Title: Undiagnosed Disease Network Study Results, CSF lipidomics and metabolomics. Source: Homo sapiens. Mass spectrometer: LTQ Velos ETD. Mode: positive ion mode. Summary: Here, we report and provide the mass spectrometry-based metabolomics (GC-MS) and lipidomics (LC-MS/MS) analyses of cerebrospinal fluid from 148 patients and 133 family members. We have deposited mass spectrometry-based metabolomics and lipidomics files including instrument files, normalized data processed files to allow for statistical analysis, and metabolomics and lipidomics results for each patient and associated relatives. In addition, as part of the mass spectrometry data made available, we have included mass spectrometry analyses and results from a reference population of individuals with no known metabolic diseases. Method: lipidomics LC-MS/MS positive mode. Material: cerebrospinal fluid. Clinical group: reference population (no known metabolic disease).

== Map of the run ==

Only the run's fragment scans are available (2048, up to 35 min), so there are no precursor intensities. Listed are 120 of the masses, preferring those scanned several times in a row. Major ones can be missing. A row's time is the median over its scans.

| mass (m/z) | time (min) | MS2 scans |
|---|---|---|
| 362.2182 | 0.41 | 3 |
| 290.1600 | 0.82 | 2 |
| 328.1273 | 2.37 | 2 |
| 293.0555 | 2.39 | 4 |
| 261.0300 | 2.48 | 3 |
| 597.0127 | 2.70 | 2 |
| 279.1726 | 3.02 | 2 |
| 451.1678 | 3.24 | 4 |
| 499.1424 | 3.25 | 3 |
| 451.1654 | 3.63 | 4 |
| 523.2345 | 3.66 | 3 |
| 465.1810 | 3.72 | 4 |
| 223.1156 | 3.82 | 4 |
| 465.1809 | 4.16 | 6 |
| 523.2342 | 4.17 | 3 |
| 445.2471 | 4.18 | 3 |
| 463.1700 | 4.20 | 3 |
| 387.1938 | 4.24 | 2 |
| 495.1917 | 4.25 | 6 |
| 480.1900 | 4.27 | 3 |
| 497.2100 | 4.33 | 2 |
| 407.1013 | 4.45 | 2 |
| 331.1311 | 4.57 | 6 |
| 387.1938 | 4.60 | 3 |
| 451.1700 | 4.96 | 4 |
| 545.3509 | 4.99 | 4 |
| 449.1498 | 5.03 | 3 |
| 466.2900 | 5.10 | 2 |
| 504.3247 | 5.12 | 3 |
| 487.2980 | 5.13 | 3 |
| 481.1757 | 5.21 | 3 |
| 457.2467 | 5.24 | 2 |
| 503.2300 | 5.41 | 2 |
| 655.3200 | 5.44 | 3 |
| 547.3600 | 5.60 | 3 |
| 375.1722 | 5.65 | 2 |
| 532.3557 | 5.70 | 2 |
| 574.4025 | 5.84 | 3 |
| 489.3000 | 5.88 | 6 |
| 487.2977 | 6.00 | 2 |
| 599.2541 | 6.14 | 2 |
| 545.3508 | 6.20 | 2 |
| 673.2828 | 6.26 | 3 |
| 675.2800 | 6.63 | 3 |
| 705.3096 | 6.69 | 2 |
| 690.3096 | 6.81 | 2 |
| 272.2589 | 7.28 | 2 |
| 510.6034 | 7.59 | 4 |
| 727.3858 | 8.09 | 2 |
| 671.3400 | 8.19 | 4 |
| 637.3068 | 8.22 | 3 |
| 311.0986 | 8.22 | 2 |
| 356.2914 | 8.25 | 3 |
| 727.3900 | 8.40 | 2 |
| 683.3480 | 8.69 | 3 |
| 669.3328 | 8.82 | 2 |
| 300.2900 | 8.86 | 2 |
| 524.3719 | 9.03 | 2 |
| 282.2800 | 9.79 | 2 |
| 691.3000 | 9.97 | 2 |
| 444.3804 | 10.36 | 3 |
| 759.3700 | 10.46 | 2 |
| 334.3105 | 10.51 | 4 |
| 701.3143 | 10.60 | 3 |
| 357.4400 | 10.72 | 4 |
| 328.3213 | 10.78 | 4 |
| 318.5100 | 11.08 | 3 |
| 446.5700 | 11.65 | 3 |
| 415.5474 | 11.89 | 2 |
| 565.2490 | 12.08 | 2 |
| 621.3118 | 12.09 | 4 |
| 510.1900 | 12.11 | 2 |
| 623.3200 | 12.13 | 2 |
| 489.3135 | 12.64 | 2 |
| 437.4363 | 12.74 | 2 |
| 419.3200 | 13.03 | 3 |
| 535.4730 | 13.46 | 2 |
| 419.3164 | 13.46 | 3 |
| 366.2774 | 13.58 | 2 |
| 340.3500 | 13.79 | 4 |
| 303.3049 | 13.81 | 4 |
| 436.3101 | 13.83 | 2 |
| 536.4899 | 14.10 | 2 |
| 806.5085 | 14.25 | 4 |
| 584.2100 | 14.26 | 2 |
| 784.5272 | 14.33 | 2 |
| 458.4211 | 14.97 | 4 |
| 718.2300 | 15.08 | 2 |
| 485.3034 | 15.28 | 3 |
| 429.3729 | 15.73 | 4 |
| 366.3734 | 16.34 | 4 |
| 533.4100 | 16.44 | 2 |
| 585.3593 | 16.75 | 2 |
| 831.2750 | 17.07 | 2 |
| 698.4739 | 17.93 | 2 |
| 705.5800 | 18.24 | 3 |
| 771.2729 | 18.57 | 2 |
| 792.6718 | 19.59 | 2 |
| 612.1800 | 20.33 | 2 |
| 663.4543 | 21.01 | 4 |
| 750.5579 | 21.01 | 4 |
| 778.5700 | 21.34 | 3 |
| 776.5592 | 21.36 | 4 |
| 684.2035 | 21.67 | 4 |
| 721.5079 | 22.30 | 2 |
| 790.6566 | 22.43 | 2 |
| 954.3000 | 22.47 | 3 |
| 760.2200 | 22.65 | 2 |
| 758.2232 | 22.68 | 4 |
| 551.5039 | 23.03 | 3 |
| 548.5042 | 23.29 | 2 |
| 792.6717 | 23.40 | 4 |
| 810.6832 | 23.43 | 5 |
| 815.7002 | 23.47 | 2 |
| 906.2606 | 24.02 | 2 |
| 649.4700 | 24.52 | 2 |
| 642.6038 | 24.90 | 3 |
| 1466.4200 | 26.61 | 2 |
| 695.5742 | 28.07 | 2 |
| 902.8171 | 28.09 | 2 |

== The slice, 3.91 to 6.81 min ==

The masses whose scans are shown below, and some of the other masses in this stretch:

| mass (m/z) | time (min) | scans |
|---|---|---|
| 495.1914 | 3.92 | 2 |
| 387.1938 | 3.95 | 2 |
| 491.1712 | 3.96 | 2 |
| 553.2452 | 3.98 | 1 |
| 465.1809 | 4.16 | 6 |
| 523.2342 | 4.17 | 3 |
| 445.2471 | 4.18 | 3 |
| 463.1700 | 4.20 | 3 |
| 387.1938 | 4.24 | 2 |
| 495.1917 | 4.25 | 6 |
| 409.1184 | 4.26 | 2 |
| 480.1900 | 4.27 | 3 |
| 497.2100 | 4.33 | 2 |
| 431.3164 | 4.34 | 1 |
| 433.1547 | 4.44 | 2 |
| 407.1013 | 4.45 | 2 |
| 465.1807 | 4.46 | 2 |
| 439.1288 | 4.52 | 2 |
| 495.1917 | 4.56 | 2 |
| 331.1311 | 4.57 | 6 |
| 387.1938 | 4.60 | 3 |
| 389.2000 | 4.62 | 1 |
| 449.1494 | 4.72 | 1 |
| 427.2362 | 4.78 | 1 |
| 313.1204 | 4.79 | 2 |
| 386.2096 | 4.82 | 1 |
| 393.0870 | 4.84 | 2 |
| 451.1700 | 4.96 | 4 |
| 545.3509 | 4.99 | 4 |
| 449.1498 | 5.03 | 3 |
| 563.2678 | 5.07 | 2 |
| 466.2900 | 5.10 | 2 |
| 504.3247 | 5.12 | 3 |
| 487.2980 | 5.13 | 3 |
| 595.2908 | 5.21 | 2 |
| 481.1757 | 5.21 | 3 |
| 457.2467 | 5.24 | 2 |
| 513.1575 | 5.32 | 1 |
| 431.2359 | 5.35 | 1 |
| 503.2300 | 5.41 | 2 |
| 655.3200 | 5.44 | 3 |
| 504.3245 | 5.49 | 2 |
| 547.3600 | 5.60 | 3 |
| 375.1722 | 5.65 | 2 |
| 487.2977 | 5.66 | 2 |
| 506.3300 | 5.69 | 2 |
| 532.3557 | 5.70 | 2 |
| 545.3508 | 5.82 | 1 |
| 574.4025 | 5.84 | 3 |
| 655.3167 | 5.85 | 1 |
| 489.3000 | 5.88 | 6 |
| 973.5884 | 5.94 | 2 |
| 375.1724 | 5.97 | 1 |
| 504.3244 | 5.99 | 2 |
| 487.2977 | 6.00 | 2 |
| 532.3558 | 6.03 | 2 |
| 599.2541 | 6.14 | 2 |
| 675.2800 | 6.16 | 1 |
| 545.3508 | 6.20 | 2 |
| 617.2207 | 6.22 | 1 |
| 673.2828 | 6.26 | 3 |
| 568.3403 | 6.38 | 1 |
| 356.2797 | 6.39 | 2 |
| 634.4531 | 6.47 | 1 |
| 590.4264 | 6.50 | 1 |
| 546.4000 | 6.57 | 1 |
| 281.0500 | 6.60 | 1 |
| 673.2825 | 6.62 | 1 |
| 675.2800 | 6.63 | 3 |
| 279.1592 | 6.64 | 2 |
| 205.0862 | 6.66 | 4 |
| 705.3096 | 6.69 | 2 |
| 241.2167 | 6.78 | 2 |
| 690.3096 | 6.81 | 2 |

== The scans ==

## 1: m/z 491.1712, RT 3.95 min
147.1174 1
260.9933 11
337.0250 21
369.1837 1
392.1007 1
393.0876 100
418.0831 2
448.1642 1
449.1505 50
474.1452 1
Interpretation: No annotation.

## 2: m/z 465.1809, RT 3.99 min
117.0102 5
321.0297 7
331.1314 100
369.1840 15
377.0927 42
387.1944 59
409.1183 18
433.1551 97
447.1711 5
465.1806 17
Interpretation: Losses from the precursor: CH4O to 433.1551, C4H8 to 409.1183. Tentative formulas, best first: C20H35O8P2+, score 0.63. If right, neutral C20H34O8P2, [M+H]+. If C20H35O8P2+: fragments: 447.1711 C20H33O7P2+, 433.1551 C19H31O7P2+, 409.1183 C16H27O8P2+, 377.0927 C15H23O7P2+, 369.1840 C19H30O5P+, 321.0297 C11H15O7P2+.

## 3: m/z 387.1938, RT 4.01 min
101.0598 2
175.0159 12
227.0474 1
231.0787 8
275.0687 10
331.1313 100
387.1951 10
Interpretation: Losses from the precursor: C4H8 to 331.1313. Tentative formulas, best first: C19H32O6P+, score 0.52. If C19H32O6P+: peaks explained: 331.1313 C15H24O6P+, 275.0687 C11H16O6P+, 231.0787 C10H16O4P+, 175.0159 C6H8O4P+.

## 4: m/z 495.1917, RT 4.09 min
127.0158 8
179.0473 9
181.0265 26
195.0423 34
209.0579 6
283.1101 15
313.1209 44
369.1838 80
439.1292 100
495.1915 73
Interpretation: Losses from the precursor: C4H8 to 439.1292. Tentative formulas, best first: C21H37O9P2+, score 0.82. If right, neutral C21H36O9P2, [M+H]+. If C21H37O9P2+: fragments: 439.1292 C17H29O9P2+, 369.1838 C19H30O5P+, 313.1209 C15H22O5P+, 283.1101 C14H20O4P+, 209.0579 C7H14O5P+, 195.0423 C6H12O5P+, 181.0265 C5H10O5P+, 179.0473 C6H12O4P+, 127.0158 C2H8O4P+.

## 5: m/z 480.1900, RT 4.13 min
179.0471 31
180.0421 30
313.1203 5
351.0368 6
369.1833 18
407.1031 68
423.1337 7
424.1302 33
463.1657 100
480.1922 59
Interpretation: Not annotated.

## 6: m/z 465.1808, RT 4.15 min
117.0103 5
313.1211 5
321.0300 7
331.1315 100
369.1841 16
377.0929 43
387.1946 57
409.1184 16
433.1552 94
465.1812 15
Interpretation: Losses from the precursor: CH4O to 433.1552, C4H8 to 409.1184. Tentative formulas, best first: C20H35O8P2+, score 0.64. If right, neutral C20H34O8P2, [M+H]+. If C20H35O8P2+: peaks explained: 433.1552 C19H31O7P2+, 409.1184 C16H27O8P2+, 377.0929 C15H23O7P2+, 369.1841 C19H30O5P+, 321.0300 C11H15O7P2+, 313.1211 C15H22O5P+.

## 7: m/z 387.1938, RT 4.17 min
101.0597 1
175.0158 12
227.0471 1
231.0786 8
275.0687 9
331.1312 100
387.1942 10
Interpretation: Losses from the precursor: C4H8 to 331.1312. Tentative formulas, best first: C19H32O6P+, score 0.56; C24H28NaO3+, score 0.09. If C19H32O6P+: assigned product ions: 331.1312 C15H24O6P+, 275.0687 C11H16O6P+, 231.0786 C10H16O4P+, 175.0158 C6H8O4P+.

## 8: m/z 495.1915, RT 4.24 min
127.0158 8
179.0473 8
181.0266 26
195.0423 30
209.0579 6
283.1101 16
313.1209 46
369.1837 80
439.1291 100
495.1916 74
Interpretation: Losses from the precursor: C4H8 to 439.1291. Tentative formulas, best first: C21H37O9P2+, score 0.82. If right, neutral C21H36O9P2, [M+H]+. If C21H37O9P2+: fragments: 439.1291 C17H29O9P2+, 369.1837 C19H30O5P+, 313.1209 C15H22O5P+, 283.1101 C14H20O4P+, 209.0579 C7H14O5P+, 195.0423 C6H12O5P+, 181.0266 C5H10O5P+, 179.0473 C6H12O4P+, 127.0158 C2H8O4P+.

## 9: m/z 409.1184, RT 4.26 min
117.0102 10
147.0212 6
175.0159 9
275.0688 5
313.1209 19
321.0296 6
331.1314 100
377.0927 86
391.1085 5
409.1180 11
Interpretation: Reads as metal adduct ion. Confidence 0.80.

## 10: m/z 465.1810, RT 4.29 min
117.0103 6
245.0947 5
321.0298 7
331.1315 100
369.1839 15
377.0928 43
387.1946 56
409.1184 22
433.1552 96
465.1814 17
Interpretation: Losses from the precursor: CH4O to 433.1552, C4H8 to 409.1184. Tentative formulas, best first: C20H35O8P2+, score 0.63. If right, neutral C20H34O8P2, [M+H]+. If C20H35O8P2+: fragments: 433.1552 C19H31O7P2+, 409.1184 C16H27O8P2+, 377.0928 C15H23O7P2+, 369.1839 C19H30O5P+, 321.0298 C11H15O7P2+, 245.0947 C11H18O4P+.

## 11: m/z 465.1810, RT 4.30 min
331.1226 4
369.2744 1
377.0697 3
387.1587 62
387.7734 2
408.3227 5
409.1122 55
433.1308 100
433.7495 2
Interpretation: Tentative formulas, best first: C29H25N2O4+, score 0.42.

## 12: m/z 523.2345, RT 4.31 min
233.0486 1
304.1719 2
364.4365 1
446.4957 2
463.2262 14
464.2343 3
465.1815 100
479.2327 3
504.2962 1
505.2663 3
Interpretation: Tentative formulas, best first: C31H31N4O4+, score 0.08.

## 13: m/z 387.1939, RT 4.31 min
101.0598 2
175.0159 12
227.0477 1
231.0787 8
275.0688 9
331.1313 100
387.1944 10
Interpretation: Losses from the precursor: C4H8 to 331.1313. Tentative formulas, best first: C19H32O6P+, score 0.40.

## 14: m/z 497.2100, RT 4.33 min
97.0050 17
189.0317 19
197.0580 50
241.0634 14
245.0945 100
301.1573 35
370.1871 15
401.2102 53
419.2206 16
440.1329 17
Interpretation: Tentative composition C21H39O9P2+. Confidence 0.51.
Fragment ions:
  401.2102 = C20H34O6P+ (loss of CH5O3P)
  301.1573 = C15H26O4P+
  245.0945 = C11H18O4P+
  241.0634 = C11H14O4P+
  197.0580 = C6H14O5P+
  189.0317 = C7H10O4P+
  97.0050 = CH6O3P+

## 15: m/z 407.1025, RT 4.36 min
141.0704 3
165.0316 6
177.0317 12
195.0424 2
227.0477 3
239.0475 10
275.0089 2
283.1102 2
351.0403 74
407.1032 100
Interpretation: Tentative composition C16H25O8P2+. Confidence 0.61.
Chance of each structure for C16H24O8P2 [M+H]+:
  COP1(=O)OCC2(CO1)COP(=O)(Oc1ccc(C(C)(C)C)cc1)OC2 (in silico), p=0.14
  none of these, p=0.86
Fragment ions:
  407.1032 = C16H25O8P2+ precursor
  351.0403 = C12H17O8P2+ (loss of C4H8)
  239.0475 = C11H12O4P+
  177.0317 = C6H10O4P+
  165.0316 = C5H10O4P+
  141.0704 = C11H9+

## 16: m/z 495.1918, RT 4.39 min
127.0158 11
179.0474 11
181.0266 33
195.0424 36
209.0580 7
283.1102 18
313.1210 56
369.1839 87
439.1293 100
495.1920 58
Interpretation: Losses from the precursor: C4H8 to 439.1293. Tentative formulas, best first: C21H37O9P2+, score 0.82. If right, neutral C21H36O9P2, [M+H]+. If C21H37O9P2+: assigned ions: 439.1293 C17H29O9P2+, 369.1839 C19H30O5P+, 313.1210 C15H22O5P+, 283.1102 C14H20O4P+, 209.0580 C7H14O5P+, 195.0424 C6H12O5P+, 181.0266 C5H10O5P+, 179.0474 C6H12O4P+, 127.0158 C2H8O4P+.

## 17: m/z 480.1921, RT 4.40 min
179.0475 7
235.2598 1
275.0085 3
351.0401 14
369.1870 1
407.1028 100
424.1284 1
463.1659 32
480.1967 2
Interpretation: Losses from the precursor: NH3 to 463.1659. Tentative formulas, best first: C29H26N3O4+, score 0.87. If C29H26N3O4+: peaks explained: 463.1659 C29H23N2O4+, 407.1028 C25H15N2O4+.

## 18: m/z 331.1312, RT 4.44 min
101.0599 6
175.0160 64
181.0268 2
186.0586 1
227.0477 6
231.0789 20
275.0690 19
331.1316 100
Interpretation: Tentative composition C15H24O6P+. Confidence 0.50.
Chance of each structure for C15H23O6P [M+H]+:
  CCCCOP(=O)(OCC1(CO)COC1)Oc1ccccc1 (in silico), p=0.15
  none of these, p=0.85
Fragment ions:
  331.1316 = C15H24O6P+ precursor
  275.0690 = C11H16O6P+ (loss of C4H8)
  231.0789 = C10H16O4P+
  227.0477 = C10H12O4P+
  175.0160 = C6H8O4P+
  101.0599 = C5H9O2+

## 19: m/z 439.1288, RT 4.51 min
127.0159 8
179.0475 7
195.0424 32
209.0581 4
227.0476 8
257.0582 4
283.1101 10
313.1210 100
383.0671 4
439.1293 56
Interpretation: Tentative formulas, best first: C17H29O9P2+, score 0.52; C22H25NaO6P+, score 0.31. If right, neutral C17H28O9P2, [M+H]+. If C17H29O9P2+: peaks explained: 383.0671 C13H21O9P2+, 313.1210 C15H22O5P+, 283.1101 C14H20O4P+, 257.0582 C11H14O5P+, 227.0476 C10H12O4P+, 209.0581 C7H14O5P+, 195.0424 C6H12O5P+, 179.0475 C6H12O4P+, 127.0159 C2H8O4P+.

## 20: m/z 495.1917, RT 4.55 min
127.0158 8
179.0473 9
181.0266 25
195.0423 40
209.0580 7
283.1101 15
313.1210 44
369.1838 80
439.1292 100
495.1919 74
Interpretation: Losses from the precursor: C4H8 to 439.1292. Tentative formulas, best first: C21H37O9P2+, score 0.82. If right, neutral C21H36O9P2, [M+H]+. If C21H37O9P2+: assigned ions: 439.1292 C17H29O9P2+, 369.1838 C19H30O5P+, 313.1210 C15H22O5P+, 283.1101 C14H20O4P+, 209.0580 C7H14O5P+, 195.0423 C6H12O5P+, 181.0266 C5H10O5P+, 179.0473 C6H12O4P+, 127.0158 C2H8O4P+.

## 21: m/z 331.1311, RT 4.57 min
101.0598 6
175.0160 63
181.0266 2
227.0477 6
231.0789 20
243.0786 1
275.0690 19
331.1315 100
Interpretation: Tentative composition C15H24O6P+. Confidence 0.50.
Chance of each structure for C15H23O6P [M+H]+:
  CCCCOP(=O)(OCC1(CO)COC1)Oc1ccccc1 (in silico), p=0.15
  none of these, p=0.85
Fragment ions:
  331.1315 = C15H24O6P+ precursor
  275.0690 = C11H16O6P+ (loss of C4H8)
  231.0789 = C10H16O4P+
  227.0477 = C10H12O4P+
  175.0160 = C6H8O4P+
  101.0598 = C5H9O2+

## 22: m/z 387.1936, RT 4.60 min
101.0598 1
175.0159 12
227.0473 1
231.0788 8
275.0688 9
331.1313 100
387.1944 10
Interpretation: Losses from the precursor: C4H8 to 331.1313. Tentative formulas, best first: C19H32O6P+, score 0.58; C24H28NaO3+, score 0.09. If C19H32O6P+: peaks explained: 331.1313 C15H24O6P+, 275.0688 C11H16O6P+, 231.0788 C10H16O4P+, 175.0159 C6H8O4P+.

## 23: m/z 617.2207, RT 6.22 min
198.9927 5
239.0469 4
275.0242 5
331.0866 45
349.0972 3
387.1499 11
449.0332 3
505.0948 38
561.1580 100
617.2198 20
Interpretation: Losses from the precursor: C4H8 to 561.1580. Tentative formulas, best first: C29H38NaO13+, score 0.66. If right, neutral C29H38O13, [M+Na]+. If C29H38NaO13+: fragment formulas: 561.1580 C25H30NaO13+, 505.0948 C21H22NaO13+, 387.1499 C14H27O12+, 331.0866 C10H19O12+.

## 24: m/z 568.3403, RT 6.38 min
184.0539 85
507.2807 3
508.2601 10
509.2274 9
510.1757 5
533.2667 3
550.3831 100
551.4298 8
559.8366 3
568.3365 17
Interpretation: The ion is C30H51NO7P+. This scan alone may not settle the call.

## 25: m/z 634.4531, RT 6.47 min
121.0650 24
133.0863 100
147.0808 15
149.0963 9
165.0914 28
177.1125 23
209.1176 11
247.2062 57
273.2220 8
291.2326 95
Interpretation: Tentatively Nonoxynol-9, CCCCCCCCCc1ccc(OCCOCCOCCOCCOCCOCCOCCOCCOCCO)cc1 (C33H60O10, [M+NH4]+). Confidence 0.52. Likely class: Phenol ethers.
Chance of each structure for C33H60O10 [M+NH4]+:
  Nonoxynol-9, CCCCCCCCCc1ccc(OCCOCCOCCOCCOCCOCCOCCOCCOCCO)cc1, p=0.52
  CCC(C)CCC(CC)c1ccc(OCCOCCOCCOCCOCCOCCOCCOCCOCCO)cc1, p=0.07
  CCC(C)CC(C)(CC)c1ccc(OCCOCCOCCOCCOCCOCCOCCOCCOCCO)cc1, p=0.06
  CCCCCCC(C)(C)c1ccc(OCCOCCOCCOCCOCCOCCOCCOCCOCCO)cc1, p=0.05
  none of these, p=0.30
Fragment ions:
  291.2326 = C19H31O2+
  273.2220 = C19H29O+
  247.2062 = C17H27O+
  209.1176 = C12H17O3+
  177.1125 = C8H17O4+
  165.0914 = C10H13O2+
  149.0963 = C10H13O+
  147.0808 = C10H11O+
  133.0863 = C6H13O3+
  121.0650 = C8H9O+

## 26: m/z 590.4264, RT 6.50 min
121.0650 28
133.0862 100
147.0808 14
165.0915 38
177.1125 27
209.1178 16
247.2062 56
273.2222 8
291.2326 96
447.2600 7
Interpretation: Tentatively CCCCCCCCCc1ccc(OCCOCCOCCOCCOCCOCCOCCOCCO)cc1 or a related isomer (C31H56O9, [M+NH4]+). Confidence 0.52.
Chance of each structure for C31H56O9 [M+NH4]+:
  CCCCCCCCCc1ccc(OCCOCCOCCOCCOCCOCCOCCOCCO)cc1, p=0.32
  CCCCCCC(C)(C)c1ccc(OCCOCCOCCOCCOCCOCCOCCOCCO)cc1, p=0.06
  CCC(C)CCC(CC)c1ccc(OCCOCCOCCOCCOCCOCCOCCOCCO)cc1, p=0.04
  CCCCC(CCCC)c1ccc(OCCOCCOCCOCCOCCOCCOCCOCCO)cc1, p=0.04
  CCCCCC(C)(CC)c1ccc(OCCOCCOCCOCCOCCOCCOCCOCCO)cc1, p=0.03
  none of these, p=0.51
Fragment ions:
  447.2600 = C22H39O9+
  291.2326 = C19H31O2+
  273.2222 = C19H29O+
  247.2062 = C17H27O+
  209.1178 = C12H17O3+
  165.0915 = C10H13O2+
  147.0808 = C10H11O+
  121.0650 = C8H9O+

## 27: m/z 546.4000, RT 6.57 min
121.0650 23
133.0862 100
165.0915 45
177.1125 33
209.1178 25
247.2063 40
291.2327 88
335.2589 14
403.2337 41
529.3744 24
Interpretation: Tentatively CCCCCCCCCc1ccc(OCCOCCOCCOCCOCCOCCOCCO)cc1 or a related isomer (C29H52O8, [M+NH4]+). Confidence 0.51.
Chance of each structure for C29H52O8 [M+NH4]+:
  CCCCCCCCCc1ccc(OCCOCCOCCOCCOCCOCCOCCO)cc1, p=0.21
  CCCCCCC(C)(C)c1ccc(OCCOCCOCCOCCOCCOCCOCCO)cc1, p=0.17
  none of these, p=0.62
Fragment ions:
  529.3744 = C29H53O8+ (loss of NH3)
  403.2337 = C20H35O8+
  291.2327 = C19H31O2+
  247.2063 = C17H27O+
  209.1178 = C12H17O3+
  165.0915 = C10H13O2+
  121.0650 = C8H9O+

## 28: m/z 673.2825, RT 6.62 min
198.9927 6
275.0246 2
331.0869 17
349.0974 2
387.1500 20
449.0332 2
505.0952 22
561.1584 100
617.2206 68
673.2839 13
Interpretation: Losses from the precursor: C4H8 to 617.2206. Tentative formulas, best first: C33H46NaO13+, score 0.19.

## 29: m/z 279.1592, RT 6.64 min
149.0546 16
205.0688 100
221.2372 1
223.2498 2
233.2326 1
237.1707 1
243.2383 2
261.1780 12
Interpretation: The ion is C16H23O4+. This scan alone may not settle the call. Some main peaks are unassigned, so the spectrum may be mixed.

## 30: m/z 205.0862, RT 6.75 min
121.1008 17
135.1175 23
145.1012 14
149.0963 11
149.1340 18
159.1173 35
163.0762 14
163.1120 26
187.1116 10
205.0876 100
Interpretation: Tentative composition C12H13O3+. This scan alone may not settle the call.

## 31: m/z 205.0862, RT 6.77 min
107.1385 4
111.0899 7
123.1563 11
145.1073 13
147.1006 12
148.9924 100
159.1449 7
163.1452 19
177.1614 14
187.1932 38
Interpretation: Tentative composition C12H13O3+. This scan alone may not settle the call. Some main peaks are unassigned, so the spectrum may be mixed.

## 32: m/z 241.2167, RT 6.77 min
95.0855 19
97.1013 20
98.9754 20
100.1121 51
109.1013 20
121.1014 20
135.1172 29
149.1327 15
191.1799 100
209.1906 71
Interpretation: Ion C15H29O2+, likely [M+H]+ of C15H28O2; structure open. Confidence 0.96. Likely class: Fatty Acyls.
Fragment ions:
  209.1906 = C14H25O+ (loss of CH4O)
  191.1799 = C14H23+
  121.1014 = C9H13+
  109.1013 = C8H13+
  97.1013 = C7H13+
  95.0855 = C7H11+

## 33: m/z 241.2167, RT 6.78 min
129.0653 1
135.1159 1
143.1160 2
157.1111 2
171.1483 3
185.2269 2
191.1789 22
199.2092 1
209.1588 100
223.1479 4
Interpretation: The ion is C15H29O2+. This scan alone may not settle the call. Some main peaks are unassigned, so the spectrum may be mixed.

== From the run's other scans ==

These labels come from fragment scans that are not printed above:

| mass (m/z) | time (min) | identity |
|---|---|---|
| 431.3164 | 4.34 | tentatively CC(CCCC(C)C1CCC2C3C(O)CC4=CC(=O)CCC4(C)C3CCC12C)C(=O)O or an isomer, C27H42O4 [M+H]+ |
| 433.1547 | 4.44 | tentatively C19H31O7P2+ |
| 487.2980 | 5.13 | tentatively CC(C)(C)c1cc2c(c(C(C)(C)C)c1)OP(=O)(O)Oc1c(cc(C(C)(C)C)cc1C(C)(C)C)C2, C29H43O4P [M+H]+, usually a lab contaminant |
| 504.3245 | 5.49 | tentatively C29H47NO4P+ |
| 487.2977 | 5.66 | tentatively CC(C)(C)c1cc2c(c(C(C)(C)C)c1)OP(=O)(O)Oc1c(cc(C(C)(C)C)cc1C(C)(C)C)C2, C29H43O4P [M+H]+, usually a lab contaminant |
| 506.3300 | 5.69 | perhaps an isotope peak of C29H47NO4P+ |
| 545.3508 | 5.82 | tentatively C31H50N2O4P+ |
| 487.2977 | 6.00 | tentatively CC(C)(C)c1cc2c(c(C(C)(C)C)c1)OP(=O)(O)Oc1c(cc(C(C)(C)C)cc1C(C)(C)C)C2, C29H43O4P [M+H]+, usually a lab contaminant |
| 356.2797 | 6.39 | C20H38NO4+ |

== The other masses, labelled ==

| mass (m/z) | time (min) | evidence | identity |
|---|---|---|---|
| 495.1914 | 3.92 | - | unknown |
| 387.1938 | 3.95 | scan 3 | unknown |
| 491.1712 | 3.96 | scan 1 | unknown |
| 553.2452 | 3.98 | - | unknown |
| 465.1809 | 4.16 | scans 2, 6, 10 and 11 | unknown |
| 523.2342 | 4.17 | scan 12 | unknown |
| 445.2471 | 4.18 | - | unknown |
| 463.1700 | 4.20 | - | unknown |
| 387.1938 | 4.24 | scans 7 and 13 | unknown |
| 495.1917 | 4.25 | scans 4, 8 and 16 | unknown |
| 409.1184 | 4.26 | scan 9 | probably a metal adduct ion |
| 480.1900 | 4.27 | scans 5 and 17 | unknown |
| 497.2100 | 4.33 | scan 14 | tentatively C21H39O9P2+ |
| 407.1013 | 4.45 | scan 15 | tentatively C16H25O8P2+ |
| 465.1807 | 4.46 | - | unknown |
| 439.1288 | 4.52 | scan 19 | unknown |
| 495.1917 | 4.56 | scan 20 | unknown |
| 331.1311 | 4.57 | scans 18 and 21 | tentatively C15H24O6P+ |
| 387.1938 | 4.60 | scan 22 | unknown |
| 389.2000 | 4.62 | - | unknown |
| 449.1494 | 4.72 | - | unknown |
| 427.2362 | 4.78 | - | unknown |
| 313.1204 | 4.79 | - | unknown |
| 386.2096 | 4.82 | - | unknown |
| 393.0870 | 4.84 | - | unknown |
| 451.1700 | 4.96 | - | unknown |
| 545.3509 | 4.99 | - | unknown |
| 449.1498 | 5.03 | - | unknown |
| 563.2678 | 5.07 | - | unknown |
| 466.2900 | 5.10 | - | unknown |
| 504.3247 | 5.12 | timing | probably [M+NH4]+ of the molecule that gives 487.2980 (C29H43O4P), usually a lab contaminant |
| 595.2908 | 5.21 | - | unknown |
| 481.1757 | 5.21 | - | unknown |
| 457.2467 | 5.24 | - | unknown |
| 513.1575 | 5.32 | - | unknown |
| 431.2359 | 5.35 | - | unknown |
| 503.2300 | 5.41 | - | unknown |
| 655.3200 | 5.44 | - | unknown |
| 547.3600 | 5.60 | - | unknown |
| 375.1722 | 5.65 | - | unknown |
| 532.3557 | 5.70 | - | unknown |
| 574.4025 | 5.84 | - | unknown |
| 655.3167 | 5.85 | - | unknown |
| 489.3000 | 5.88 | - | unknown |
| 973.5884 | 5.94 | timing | probably [2M+H]+ of the molecule that gives 487.2977 (C29H43O4P), usually a lab contaminant |
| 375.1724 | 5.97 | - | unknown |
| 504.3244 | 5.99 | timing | probably [M+NH4]+ of the molecule that gives 487.2977 (C29H43O4P), usually a lab contaminant |
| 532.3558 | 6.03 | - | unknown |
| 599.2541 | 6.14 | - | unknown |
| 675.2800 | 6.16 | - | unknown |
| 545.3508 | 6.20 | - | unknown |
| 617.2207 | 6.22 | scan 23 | unknown |
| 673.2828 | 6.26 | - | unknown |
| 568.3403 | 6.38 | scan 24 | probably C30H51NO7P+ |
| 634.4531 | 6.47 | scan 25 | tentatively Nonoxynol-9, C33H60O10 [M+NH4]+, usually a lab contaminant |
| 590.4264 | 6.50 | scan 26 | tentatively CCCCCCCCCc1ccc(OCCOCCOCCOCCOCCOCCOCCOCCO)cc1 or an isomer, C31H56O9 [M+NH4]+, usually a lab contaminant |
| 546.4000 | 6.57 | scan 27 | tentatively CCCCCCCCCc1ccc(OCCOCCOCCOCCOCCOCCOCCO)cc1 or an isomer, C29H52O8 [M+NH4]+, usually a lab contaminant |
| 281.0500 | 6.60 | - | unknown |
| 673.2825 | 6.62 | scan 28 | unknown |
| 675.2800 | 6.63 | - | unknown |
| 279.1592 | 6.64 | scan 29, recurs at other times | probably C16H23O4+ (the spectrum may be mixed) (perhaps background, or a peak's tail) |
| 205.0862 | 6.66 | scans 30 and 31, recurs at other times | tentatively C12H13O3+ (perhaps background, or a peak's tail) |
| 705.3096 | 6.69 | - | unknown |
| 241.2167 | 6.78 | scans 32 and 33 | probably C15H28O2 [M+H]+ |
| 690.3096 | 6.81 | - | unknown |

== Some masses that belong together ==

- At 5.13 min, 2 masses probably come from one molecule, tentatively CC(C)(C)c1cc2c(c(C(C)(C)C)c1)OP(=O)(O)Oc1c(cc(C(C)(C)C)cc1C(C)(C)C)C2 (C29H43O4P), usually a lab contaminant: 487.2980 [M+H]+ and 504.3247 [M+NH4]+.
- At 6.00 min, 3 masses probably come from one molecule, tentatively CC(C)(C)c1cc2c(c(C(C)(C)C)c1)OP(=O)(O)Oc1c(cc(C(C)(C)C)cc1C(C)(C)C)C2 (C29H43O4P), usually a lab contaminant: 487.2977 [M+H]+, 504.3244 [M+NH4]+ and 973.5884 [2M+H]+.